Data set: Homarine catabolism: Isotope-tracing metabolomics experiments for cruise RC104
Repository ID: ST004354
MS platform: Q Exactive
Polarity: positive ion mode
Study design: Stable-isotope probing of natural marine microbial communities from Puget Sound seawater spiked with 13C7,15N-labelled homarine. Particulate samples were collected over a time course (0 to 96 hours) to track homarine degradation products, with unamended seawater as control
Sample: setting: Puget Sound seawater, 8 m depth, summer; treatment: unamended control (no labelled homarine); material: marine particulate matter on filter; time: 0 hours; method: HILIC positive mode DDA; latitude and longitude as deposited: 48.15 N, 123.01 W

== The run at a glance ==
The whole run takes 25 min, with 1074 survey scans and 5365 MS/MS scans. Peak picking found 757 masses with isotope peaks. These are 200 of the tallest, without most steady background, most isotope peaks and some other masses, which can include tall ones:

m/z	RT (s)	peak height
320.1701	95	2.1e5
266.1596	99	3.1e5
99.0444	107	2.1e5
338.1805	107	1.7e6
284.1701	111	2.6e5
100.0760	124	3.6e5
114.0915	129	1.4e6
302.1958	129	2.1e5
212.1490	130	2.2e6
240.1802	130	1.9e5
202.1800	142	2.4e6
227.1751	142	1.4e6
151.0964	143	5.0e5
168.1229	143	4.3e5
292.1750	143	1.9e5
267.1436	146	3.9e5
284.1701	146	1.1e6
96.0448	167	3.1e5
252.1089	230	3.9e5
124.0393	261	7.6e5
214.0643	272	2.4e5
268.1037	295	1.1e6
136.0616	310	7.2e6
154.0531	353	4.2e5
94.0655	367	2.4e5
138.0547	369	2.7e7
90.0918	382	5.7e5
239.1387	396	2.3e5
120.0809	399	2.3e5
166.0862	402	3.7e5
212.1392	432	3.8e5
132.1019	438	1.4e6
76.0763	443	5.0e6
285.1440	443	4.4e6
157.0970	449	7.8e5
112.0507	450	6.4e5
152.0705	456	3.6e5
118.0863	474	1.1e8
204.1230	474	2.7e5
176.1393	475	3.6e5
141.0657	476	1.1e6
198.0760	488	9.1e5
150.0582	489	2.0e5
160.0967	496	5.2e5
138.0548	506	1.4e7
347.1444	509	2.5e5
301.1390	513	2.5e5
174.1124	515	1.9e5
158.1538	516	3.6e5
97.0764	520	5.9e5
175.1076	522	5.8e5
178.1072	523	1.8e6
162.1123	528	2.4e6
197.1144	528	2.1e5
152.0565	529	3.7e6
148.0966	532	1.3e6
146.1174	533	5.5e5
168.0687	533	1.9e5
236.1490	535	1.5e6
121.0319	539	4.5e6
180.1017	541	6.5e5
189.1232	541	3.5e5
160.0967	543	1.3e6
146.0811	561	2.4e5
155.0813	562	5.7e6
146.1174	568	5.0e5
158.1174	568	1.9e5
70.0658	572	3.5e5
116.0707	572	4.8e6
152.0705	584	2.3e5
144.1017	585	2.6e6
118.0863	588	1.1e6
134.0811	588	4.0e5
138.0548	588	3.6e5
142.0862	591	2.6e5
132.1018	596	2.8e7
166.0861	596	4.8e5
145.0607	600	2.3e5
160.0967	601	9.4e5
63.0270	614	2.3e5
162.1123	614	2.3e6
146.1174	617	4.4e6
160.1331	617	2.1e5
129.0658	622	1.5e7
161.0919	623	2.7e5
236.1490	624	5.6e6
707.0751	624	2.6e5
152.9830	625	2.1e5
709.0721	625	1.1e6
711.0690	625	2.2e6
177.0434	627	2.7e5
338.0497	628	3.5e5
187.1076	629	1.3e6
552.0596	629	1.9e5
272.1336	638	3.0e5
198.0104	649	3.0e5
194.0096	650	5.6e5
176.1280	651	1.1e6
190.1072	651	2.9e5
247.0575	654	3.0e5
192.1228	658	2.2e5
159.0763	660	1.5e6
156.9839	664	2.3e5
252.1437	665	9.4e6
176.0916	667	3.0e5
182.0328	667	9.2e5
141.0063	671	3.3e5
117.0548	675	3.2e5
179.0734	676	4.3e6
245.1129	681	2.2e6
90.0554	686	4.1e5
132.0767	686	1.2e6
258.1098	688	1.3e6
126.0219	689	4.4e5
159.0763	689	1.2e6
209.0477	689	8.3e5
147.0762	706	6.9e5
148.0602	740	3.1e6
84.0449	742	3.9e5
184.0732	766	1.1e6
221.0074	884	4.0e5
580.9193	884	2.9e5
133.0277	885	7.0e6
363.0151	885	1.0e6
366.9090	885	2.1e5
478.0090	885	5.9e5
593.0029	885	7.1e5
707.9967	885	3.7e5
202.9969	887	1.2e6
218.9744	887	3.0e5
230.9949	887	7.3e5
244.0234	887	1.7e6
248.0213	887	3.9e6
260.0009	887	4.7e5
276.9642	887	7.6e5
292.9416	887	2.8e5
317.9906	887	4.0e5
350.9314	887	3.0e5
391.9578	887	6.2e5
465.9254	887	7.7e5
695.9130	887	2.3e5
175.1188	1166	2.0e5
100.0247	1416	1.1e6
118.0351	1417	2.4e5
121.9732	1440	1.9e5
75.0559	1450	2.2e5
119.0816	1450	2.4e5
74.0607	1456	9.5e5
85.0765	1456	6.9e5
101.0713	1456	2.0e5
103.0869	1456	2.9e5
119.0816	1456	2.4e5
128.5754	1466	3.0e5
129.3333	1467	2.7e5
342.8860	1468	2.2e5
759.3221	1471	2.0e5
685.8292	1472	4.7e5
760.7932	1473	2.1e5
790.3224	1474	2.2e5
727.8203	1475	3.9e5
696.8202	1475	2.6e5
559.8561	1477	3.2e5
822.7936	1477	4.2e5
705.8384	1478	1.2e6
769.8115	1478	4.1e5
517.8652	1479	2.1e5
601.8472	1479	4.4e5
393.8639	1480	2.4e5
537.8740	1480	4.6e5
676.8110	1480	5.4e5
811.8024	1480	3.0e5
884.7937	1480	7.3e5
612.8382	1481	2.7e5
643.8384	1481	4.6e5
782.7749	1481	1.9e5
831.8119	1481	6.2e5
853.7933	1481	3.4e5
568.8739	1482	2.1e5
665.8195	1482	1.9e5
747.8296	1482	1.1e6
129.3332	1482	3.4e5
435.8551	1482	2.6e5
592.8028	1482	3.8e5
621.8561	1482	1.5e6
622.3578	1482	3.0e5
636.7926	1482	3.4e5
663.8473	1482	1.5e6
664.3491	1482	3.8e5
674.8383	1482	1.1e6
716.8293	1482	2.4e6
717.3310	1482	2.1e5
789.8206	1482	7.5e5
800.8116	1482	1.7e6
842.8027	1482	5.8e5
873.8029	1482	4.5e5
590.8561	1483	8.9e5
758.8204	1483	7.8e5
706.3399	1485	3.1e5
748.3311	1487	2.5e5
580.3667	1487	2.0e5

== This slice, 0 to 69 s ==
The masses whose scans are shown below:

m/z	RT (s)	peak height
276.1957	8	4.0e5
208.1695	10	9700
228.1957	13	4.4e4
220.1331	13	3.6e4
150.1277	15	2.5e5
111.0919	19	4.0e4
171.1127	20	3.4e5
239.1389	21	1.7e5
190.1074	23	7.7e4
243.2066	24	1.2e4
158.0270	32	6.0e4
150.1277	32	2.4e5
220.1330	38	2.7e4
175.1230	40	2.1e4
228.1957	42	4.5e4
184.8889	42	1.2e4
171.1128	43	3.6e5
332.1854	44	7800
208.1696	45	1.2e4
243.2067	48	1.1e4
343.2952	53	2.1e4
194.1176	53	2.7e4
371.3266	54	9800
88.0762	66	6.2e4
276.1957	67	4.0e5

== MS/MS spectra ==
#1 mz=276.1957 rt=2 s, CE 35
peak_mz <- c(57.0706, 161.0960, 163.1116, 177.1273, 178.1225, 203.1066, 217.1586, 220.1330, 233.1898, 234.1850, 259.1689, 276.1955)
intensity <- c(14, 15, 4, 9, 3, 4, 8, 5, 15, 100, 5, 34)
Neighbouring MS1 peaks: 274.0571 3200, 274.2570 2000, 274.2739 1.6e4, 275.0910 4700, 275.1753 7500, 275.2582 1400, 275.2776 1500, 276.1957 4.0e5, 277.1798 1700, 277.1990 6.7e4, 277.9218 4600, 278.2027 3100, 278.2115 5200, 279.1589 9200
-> The ion is C17H26NO2+.
Structure candidates for C17H25NO2 [M+H]+, most likely first:
CC(C)(C)c1cc(C2CC(=O)N2)cc(C(C)(C)C)c1O (in silico) 10%
3-(3,5-ditert-butyl-2-hydroxyphenyl)prop-2-enamide, CC(C)(C)c1cc(C=CC(N)=O)c(O)c(C(C)(C)C)c1 3%
something else 87%
Assigned peaks:
57.0706 = C4H9+
161.0960 = C11H13O+
177.1273 = C12H17O+ (loss of C5H9NO)
217.1586 = C15H21O+ (loss of C2H5NO)
220.1330 = C13H18NO2+ (loss of C4H8)
233.1898 = C16H25O+ (loss of HNCO)
234.1850 = C15H24NO+ (loss of C2H2O)
276.1955 = C17H26NO2+ (precursor)

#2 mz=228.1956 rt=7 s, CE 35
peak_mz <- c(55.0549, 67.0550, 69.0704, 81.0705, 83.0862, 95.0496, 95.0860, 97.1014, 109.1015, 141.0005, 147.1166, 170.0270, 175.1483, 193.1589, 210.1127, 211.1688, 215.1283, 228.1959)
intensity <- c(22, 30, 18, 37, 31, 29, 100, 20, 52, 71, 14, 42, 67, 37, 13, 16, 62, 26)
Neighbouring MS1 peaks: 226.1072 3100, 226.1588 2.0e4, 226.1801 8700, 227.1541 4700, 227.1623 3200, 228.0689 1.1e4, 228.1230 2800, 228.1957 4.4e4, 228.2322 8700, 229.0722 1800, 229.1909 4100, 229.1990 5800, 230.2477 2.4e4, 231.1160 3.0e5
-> The ion is C13H26NO2+.
Assigned peaks:
55.0549 = C4H7+
67.0550 = C5H7+
69.0704 = C5H9+
81.0705 = C6H9+
83.0862 = C6H11+
95.0496 = C6H7O+
95.0860 = C7H11+
97.1014 = C7H13+
109.1015 = C8H13+
147.1166 = C11H15+
175.1483 = C13H19+ (loss of 2 H2O + NH3)
193.1589 = C13H21O+ (loss of H2O + NH3)
211.1688 = C13H23O2+ (loss of NH3)
228.1959 = C13H26NO2+ (precursor)

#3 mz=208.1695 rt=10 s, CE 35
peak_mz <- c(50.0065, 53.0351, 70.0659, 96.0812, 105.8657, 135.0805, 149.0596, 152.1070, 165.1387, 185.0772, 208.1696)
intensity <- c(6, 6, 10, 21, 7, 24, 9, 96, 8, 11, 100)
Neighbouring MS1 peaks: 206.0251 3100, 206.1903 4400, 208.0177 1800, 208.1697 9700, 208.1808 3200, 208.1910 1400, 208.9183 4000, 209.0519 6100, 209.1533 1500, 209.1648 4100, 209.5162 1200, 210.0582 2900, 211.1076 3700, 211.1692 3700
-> The ion is C13H22NO+.
Structure candidates for C13H21NO [M+H]+, most likely first:
4-[2-(tert-butylamino)ethyl]-2-methylphenol, Cc1cc(CCNC(C)(C)C)ccc1O 13%
4-[3-(tert-butylamino)propyl]phenol, CC(C)(C)NCCCc1ccc(O)cc1 6%
something else 81%
Assigned peaks:
70.0659 = C4H8N+
96.0812 = C6H10N+
135.0805 = C9H11O+ (loss of C4H11N)
152.1070 = C9H14NO+ (loss of C4H8)
208.1696 = C13H22NO+ (precursor)

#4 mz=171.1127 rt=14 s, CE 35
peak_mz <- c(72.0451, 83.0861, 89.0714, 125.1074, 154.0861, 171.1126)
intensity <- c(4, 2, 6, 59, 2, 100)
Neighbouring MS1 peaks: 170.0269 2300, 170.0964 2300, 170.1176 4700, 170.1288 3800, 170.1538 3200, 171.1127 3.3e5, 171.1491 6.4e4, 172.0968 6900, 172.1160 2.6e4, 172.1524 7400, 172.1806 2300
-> C8H15N2O2+; most likely C8H14N2O2 as [M+H]+. No structure assigned. Class: Carboxylic acids and derivatives.
Assigned peaks:
72.0451 = C3H6NO+ (loss of C5H9NO)
89.0714 = C3H9N2O+ (loss of C5H6O)
125.1074 = C7H13N2+ (loss of CH2O2)
171.1126 = C8H15N2O2+ (precursor)

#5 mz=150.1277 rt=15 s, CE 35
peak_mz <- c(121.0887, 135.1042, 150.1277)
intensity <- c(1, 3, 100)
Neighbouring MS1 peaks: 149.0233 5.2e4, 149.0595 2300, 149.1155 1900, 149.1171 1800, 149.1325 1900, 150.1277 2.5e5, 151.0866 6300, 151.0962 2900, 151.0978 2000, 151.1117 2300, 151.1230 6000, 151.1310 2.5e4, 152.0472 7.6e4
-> The ion is C10H16N+.
Assigned peaks:
121.0887 = C8H11N+•
135.1042 = C9H13N+•
150.1277 = C10H16N+ (precursor)

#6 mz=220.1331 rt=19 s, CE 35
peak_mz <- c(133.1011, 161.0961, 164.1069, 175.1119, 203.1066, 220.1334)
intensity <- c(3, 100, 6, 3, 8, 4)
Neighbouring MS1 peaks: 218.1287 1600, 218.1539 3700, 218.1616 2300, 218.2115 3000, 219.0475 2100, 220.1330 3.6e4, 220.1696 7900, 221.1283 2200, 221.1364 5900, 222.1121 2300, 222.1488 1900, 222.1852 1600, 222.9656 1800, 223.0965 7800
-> The ion is C13H18NO2+.
Assigned peaks:
161.0961 = C11H13O+ (loss of C2H5NO)
164.1069 = C10H14NO+ (loss of C3H4O)
203.1066 = C13H15O2+ (loss of NH3)
220.1334 = C13H18NO2+ (precursor)

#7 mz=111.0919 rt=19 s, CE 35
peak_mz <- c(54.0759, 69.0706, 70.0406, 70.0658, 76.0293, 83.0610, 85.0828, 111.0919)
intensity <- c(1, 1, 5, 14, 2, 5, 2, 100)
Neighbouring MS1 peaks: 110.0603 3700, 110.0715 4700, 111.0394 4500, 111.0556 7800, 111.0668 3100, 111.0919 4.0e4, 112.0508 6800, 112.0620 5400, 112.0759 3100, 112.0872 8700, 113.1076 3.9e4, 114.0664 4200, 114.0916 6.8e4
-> The ion is C6H11N2+.
Assigned peaks:
69.0706 = C5H9+ (loss of CH2N2)
70.0658 = C4H8N+ (loss of C2H3N)
83.0610 = C4H7N2+ (loss of C2H4)
111.0919 = C6H11N2+ (precursor)

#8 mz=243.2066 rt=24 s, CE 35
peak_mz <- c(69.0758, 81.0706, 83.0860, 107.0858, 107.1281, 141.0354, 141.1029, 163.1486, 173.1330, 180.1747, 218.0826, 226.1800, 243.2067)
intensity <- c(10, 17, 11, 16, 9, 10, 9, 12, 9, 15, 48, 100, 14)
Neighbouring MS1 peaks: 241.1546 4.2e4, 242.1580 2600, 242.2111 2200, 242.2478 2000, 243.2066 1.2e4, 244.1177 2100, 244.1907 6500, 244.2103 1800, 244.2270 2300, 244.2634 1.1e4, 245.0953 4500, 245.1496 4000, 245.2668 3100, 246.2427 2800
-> The ion is C13H27N2O2+.
Assigned peaks:
81.0706 = C6H9+
83.0860 = C6H11+
107.0858 = C8H11+
141.1029 = C7H13N2O+
163.1486 = C12H19+
180.1747 = C12H22N+ (loss of CH5NO2)
226.1800 = C13H24NO2+ (loss of NH3)
243.2067 = C13H27N2O2+ (precursor)

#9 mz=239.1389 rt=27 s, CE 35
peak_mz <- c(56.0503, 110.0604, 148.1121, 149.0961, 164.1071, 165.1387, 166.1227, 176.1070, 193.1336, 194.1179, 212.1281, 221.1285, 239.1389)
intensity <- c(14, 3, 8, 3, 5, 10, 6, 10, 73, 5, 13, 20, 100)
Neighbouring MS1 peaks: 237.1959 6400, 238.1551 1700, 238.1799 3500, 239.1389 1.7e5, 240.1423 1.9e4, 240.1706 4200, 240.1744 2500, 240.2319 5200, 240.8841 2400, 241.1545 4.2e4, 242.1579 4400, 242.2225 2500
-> The ion is C12H19N2O3+. Class: Carboxylic acids and derivatives.
Assigned peaks:
56.0503 = C3H6N+
110.0604 = C6H8NO+
148.1121 = C10H14N+ (loss of C2H5NO3)
164.1071 = C10H14NO+ (loss of C2H5NO2)
165.1387 = C10H17N2+ (loss of C2H2O3)
166.1227 = C10H16NO+ (loss of C2H3NO2)
176.1070 = C11H14NO+ (loss of CH5NO2)
193.1336 = C11H17N2O+ (loss of CH2O2)
194.1179 = C11H16NO2+ (loss of CH3NO)
212.1281 = C11H18NO3+ (loss of HCN)
221.1285 = C12H17N2O2+ (loss of H2O)
239.1389 = C12H19N2O3+ (precursor)

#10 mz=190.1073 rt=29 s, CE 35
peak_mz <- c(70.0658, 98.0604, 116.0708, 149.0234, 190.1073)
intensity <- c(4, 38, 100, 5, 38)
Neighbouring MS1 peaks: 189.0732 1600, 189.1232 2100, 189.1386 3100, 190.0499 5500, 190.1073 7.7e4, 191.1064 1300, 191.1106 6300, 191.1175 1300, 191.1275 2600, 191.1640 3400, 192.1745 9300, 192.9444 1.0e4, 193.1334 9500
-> The ion is C8H16NO4+. Class: Carboxylic acids and derivatives.
Assigned peaks:
70.0658 = C4H8N+
98.0604 = C5H8NO+ (loss of C3H8O3)
116.0708 = C5H10NO2+ (loss of C3H6O2)
190.1073 = C8H16NO4+ (precursor)

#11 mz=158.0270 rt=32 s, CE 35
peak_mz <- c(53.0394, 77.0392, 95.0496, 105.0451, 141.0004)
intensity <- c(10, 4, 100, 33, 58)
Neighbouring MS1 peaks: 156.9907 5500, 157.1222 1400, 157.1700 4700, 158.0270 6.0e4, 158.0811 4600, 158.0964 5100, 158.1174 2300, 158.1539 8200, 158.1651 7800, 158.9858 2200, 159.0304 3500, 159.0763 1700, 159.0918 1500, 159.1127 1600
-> The ion is C6H8NO2S+. Class: Benzene and substituted derivatives.
Assigned peaks:
53.0394 = C4H5+
77.0392 = C6H5+ (loss of H3NO2S)
95.0496 = C6H7O+ (loss of HNOS)
141.0004 = C6H5O2S+ (loss of NH3)

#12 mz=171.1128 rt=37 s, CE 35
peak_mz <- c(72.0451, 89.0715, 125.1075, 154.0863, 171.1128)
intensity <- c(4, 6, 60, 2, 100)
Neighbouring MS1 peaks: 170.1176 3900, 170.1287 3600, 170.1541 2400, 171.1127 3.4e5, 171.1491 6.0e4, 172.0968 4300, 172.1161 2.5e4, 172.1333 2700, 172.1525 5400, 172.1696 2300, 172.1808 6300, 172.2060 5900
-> C8H15N2O2+; most likely C8H14N2O2 as [M+H]+. No structure assigned. Class: Carboxylic acids and derivatives.
Assigned peaks:
72.0451 = C3H6NO+ (loss of C5H9NO)
89.0715 = C3H9N2O+ (loss of C5H6O)
125.1075 = C7H13N2+ (loss of CH2O2)
171.1128 = C8H15N2O2+ (precursor)

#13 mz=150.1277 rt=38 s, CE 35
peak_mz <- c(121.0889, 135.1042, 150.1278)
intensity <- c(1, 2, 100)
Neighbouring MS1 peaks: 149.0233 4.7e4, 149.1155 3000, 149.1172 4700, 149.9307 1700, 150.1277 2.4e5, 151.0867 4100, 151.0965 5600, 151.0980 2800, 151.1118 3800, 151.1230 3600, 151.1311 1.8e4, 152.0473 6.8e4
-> The ion is C10H16N+.
Assigned peaks:
121.0889 = C8H11N+•
135.1042 = C9H13N+•
150.1278 = C10H16N+ (precursor)

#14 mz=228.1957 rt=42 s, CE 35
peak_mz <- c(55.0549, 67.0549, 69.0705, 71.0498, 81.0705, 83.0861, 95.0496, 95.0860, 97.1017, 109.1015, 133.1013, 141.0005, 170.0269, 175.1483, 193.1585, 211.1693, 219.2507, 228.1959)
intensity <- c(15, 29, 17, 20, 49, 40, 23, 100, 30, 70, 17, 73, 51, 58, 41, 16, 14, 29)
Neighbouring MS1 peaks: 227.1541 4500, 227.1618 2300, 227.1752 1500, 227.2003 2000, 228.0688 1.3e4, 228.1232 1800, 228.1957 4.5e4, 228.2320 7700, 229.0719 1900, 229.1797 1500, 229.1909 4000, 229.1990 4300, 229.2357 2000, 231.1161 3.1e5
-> The ion is C13H26NO2+.
Assigned peaks:
55.0549 = C4H7+
67.0549 = C5H7+
69.0705 = C5H9+
71.0498 = C4H7O+
81.0705 = C6H9+
83.0861 = C6H11+
95.0496 = C6H7O+
95.0860 = C7H11+
97.1017 = C7H13+
109.1015 = C8H13+
133.1013 = C10H13+
175.1483 = C13H19+ (loss of 2 H2O + NH3)
193.1585 = C13H21O+ (loss of H2O + NH3)
211.1693 = C13H23O2+ (loss of NH3)
228.1959 = C13H26NO2+ (precursor)

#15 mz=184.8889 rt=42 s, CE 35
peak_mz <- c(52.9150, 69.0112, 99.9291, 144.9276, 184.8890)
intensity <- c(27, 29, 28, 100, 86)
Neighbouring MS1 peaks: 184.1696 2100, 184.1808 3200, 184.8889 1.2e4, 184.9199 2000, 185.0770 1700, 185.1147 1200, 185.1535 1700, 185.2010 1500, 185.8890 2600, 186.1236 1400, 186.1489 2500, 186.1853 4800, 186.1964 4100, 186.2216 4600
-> Reads as inorganic or metal-containing ion.

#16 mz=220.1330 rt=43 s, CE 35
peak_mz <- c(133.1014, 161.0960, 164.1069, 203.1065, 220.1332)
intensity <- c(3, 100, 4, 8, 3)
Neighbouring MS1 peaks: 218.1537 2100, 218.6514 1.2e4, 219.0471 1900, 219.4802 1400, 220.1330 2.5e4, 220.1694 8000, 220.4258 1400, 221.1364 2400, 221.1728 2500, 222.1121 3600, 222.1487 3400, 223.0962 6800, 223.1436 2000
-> The ion is C13H18NO2+.
Assigned peaks:
161.0960 = C11H13O+ (loss of C2H5NO)
164.1069 = C10H14NO+ (loss of C3H4O)
203.1065 = C13H15O2+ (loss of NH3)
220.1332 = C13H18NO2+ (precursor)

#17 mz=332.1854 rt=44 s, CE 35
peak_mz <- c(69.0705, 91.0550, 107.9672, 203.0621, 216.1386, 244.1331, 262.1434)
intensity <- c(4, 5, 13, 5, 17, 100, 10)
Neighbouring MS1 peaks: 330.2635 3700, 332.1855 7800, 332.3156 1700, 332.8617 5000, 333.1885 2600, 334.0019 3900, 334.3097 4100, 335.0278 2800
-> Tentative composition C19H26NO4+. This scan alone may not settle the call.
Assigned peaks:
91.0550 = C7H7+
216.1386 = C14H18NO+
244.1331 = C15H18NO2+ (loss of C4H8O2)

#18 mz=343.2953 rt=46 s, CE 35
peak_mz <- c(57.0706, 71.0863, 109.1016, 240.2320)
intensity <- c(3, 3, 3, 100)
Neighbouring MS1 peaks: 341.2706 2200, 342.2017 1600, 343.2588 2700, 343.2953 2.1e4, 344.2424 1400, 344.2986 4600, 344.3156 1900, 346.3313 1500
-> The ion is C19H39N2O3+. Class: Carboxylic acids and derivatives.
Assigned peaks:
240.2320 = C15H30NO+

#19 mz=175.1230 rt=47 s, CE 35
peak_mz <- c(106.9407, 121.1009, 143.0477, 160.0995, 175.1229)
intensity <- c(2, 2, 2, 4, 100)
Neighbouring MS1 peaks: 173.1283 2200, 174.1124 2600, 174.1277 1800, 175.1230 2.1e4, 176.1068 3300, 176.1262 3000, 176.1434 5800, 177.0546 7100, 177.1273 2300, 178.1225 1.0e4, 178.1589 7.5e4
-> The ion is C11H15N2+.
Structure candidates for C11H14N2 [M+H]+, most likely first:
CC1C=CC(CC2=NC(C)C=C2)=N1 14%
4,7-diethyl-1H-pyrrolo[3,2-c]pyridine, CCc1ncc(CC)c2[nH]ccc12 4%
2-ethyl-5,5-dimethylimidazo[1,2-a]pyridine, CCc1cn2c(n1)C=C=CC2(C)C 3%
something else 79%
Assigned peaks:
121.1009 = C9H13+ (loss of C2H2N2)
160.0995 = C10H12N2+•
175.1229 = C11H15N2+ (precursor)

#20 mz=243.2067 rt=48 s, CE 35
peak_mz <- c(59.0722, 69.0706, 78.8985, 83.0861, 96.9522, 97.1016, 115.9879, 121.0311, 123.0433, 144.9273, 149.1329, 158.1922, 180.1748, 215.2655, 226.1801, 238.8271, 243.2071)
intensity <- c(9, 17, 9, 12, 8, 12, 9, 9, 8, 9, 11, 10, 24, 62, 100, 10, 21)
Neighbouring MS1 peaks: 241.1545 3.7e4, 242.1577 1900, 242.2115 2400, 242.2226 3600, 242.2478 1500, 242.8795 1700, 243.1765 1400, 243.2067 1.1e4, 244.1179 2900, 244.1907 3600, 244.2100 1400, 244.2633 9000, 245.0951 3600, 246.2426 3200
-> Tentative composition C13H27N2O2+.
Assigned peaks:
69.0706 = C5H9+
83.0861 = C6H11+
97.1016 = C7H13+
149.1329 = C11H17+
180.1748 = C12H22N+ (loss of CH5NO2)
226.1801 = C13H24NO2+ (loss of NH3)
243.2071 = C13H27N2O2+ (precursor)

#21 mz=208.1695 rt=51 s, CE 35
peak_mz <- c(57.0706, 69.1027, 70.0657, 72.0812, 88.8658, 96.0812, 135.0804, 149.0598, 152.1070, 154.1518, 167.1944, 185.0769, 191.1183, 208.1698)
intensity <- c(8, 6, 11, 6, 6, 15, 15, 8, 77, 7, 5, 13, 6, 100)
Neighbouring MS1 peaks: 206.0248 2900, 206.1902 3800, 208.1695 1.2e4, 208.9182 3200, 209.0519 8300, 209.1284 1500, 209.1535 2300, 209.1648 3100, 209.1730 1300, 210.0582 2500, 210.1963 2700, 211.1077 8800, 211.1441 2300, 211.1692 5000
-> The ion is C13H22NO+.
Structure candidates for C13H21NO [M+H]+, most likely first:
4-[2-(tert-butylamino)ethyl]-2-methylphenol, Cc1cc(CCNC(C)(C)C)ccc1O 13%
4-[3-(tert-butylamino)propyl]phenol, CC(C)(C)NCCCc1ccc(O)cc1 6%
something else 81%
Assigned peaks:
57.0706 = C4H9+
70.0657 = C4H8N+
72.0812 = C4H10N+
96.0812 = C6H10N+
135.0804 = C9H11O+ (loss of C4H11N)
152.1070 = C9H14NO+ (loss of C4H8)
208.1698 = C13H22NO+ (precursor)

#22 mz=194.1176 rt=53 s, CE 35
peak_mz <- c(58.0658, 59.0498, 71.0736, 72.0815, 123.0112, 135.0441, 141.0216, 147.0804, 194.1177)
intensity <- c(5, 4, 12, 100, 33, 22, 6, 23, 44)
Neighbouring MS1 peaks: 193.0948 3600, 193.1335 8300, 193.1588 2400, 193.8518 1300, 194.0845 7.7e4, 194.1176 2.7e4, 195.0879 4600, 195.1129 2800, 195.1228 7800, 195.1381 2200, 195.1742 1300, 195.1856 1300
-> The ion is C11H16NO2+.
Assigned peaks:
58.0658 = C3H8N+
72.0815 = C4H10N+
135.0441 = C8H7O2+ (loss of C3H9N)
147.0804 = C10H11O+ (loss of CH5NO)
194.1177 = C11H16NO2+ (precursor)

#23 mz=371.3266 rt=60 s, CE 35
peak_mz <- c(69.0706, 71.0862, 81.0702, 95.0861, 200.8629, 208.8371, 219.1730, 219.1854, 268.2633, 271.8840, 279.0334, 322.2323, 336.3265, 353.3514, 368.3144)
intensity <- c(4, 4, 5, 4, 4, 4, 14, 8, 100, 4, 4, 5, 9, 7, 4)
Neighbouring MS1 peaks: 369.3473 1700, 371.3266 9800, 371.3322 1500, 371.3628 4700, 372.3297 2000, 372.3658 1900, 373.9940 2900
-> The ion is C21H43N2O3+.
Assigned peaks:
69.0706 = C5H9+
71.0862 = C5H11+
81.0702 = C6H9+
95.0861 = C7H11+
268.2633 = C17H34NO+

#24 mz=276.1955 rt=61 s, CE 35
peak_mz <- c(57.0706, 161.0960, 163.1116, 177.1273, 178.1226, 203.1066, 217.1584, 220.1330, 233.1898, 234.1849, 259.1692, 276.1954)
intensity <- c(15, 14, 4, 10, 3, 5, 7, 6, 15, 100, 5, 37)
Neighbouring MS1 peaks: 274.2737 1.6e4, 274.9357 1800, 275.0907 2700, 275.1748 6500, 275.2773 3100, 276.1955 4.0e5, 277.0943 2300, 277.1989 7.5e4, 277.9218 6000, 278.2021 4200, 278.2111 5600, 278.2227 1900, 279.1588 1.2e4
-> The ion is C17H26NO2+.
Structure candidates for C17H25NO2 [M+H]+, most likely first:
CC(C)(C)c1cc(C2CC(=O)N2)cc(C(C)(C)C)c1O (in silico) 10%
3-(3,5-ditert-butyl-2-hydroxyphenyl)prop-2-enamide, CC(C)(C)c1cc(C=CC(N)=O)c(O)c(C(C)(C)C)c1 3%
something else 87%
Assigned peaks:
57.0706 = C4H9+
161.0960 = C11H13O+
177.1273 = C12H17O+ (loss of C5H9NO)
203.1066 = C13H15O2+ (loss of C4H11N)
217.1584 = C15H21O+ (loss of C2H5NO)
220.1330 = C13H18NO2+ (loss of C4H8)
233.1898 = C16H25O+ (loss of HNCO)
234.1849 = C15H24NO+ (loss of C2H2O)
259.1692 = C17H23O2+ (loss of NH3)
276.1954 = C17H26NO2+ (precursor)

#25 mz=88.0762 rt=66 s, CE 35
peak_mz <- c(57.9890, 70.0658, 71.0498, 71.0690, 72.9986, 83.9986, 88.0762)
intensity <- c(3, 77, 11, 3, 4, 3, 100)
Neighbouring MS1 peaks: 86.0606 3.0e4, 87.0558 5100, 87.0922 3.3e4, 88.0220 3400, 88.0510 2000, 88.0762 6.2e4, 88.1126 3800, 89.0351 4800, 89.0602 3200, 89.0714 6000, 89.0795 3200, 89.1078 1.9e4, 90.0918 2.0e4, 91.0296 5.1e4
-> Losses from the precursor: NH3 to 71.0498, H2O to 70.0658. Small ions: 71.0498 C4H7O+, 70.0658 C4H8N+. Often a marker: 70.0658 (proline immonium); isomers are possible.

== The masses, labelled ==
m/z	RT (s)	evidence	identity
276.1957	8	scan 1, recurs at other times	C17H26NO2+ (perhaps background, or a peak's tail)
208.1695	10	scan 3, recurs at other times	C13H22NO+ (perhaps background, or a peak's tail)
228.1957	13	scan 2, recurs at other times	C13H26NO2+ (perhaps background, or a peak's tail)
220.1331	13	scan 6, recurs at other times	C13H18NO2+ (perhaps background, or a peak's tail)
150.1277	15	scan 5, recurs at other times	C10H16N+ (perhaps background, or a peak's tail)
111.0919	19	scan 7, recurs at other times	C6H11N2+ (perhaps background, or a peak's tail)
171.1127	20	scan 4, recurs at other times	probably C8H14N2O2 [M+H]+ (perhaps background, or a peak's tail)
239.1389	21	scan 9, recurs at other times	C12H19N2O3+ (perhaps background, or a peak's tail)
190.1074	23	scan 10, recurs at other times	C8H16NO4+ (perhaps background, or a peak's tail)
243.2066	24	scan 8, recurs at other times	C13H27N2O2+ (perhaps background, or a peak's tail)
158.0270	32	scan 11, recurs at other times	C6H8NO2S+ (perhaps background, or a peak's tail)
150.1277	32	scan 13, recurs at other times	C10H16N+ (perhaps background, or a peak's tail)
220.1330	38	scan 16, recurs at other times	C13H18NO2+ (perhaps background, or a peak's tail)
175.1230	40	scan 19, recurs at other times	C11H15N2+ (perhaps background, or a peak's tail)
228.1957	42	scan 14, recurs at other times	C13H26NO2+ (perhaps background, or a peak's tail)
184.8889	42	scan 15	probably an inorganic or metal-containing ion
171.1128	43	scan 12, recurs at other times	probably C8H14N2O2 [M+H]+ (perhaps background, or a peak's tail)
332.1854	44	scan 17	tentatively C19H26NO4+
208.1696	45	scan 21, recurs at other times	C13H22NO+ (perhaps background, or a peak's tail)
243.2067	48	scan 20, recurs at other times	tentatively C13H27N2O2+ (perhaps background, or a peak's tail)
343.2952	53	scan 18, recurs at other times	C19H39N2O3+ (perhaps background, or a peak's tail)
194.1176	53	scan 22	C11H16NO2+
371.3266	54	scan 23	C21H43N2O3+
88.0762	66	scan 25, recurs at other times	unassigned (perhaps background, or a peak's tail)
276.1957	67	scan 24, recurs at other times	C17H26NO2+ (perhaps background, or a peak's tail)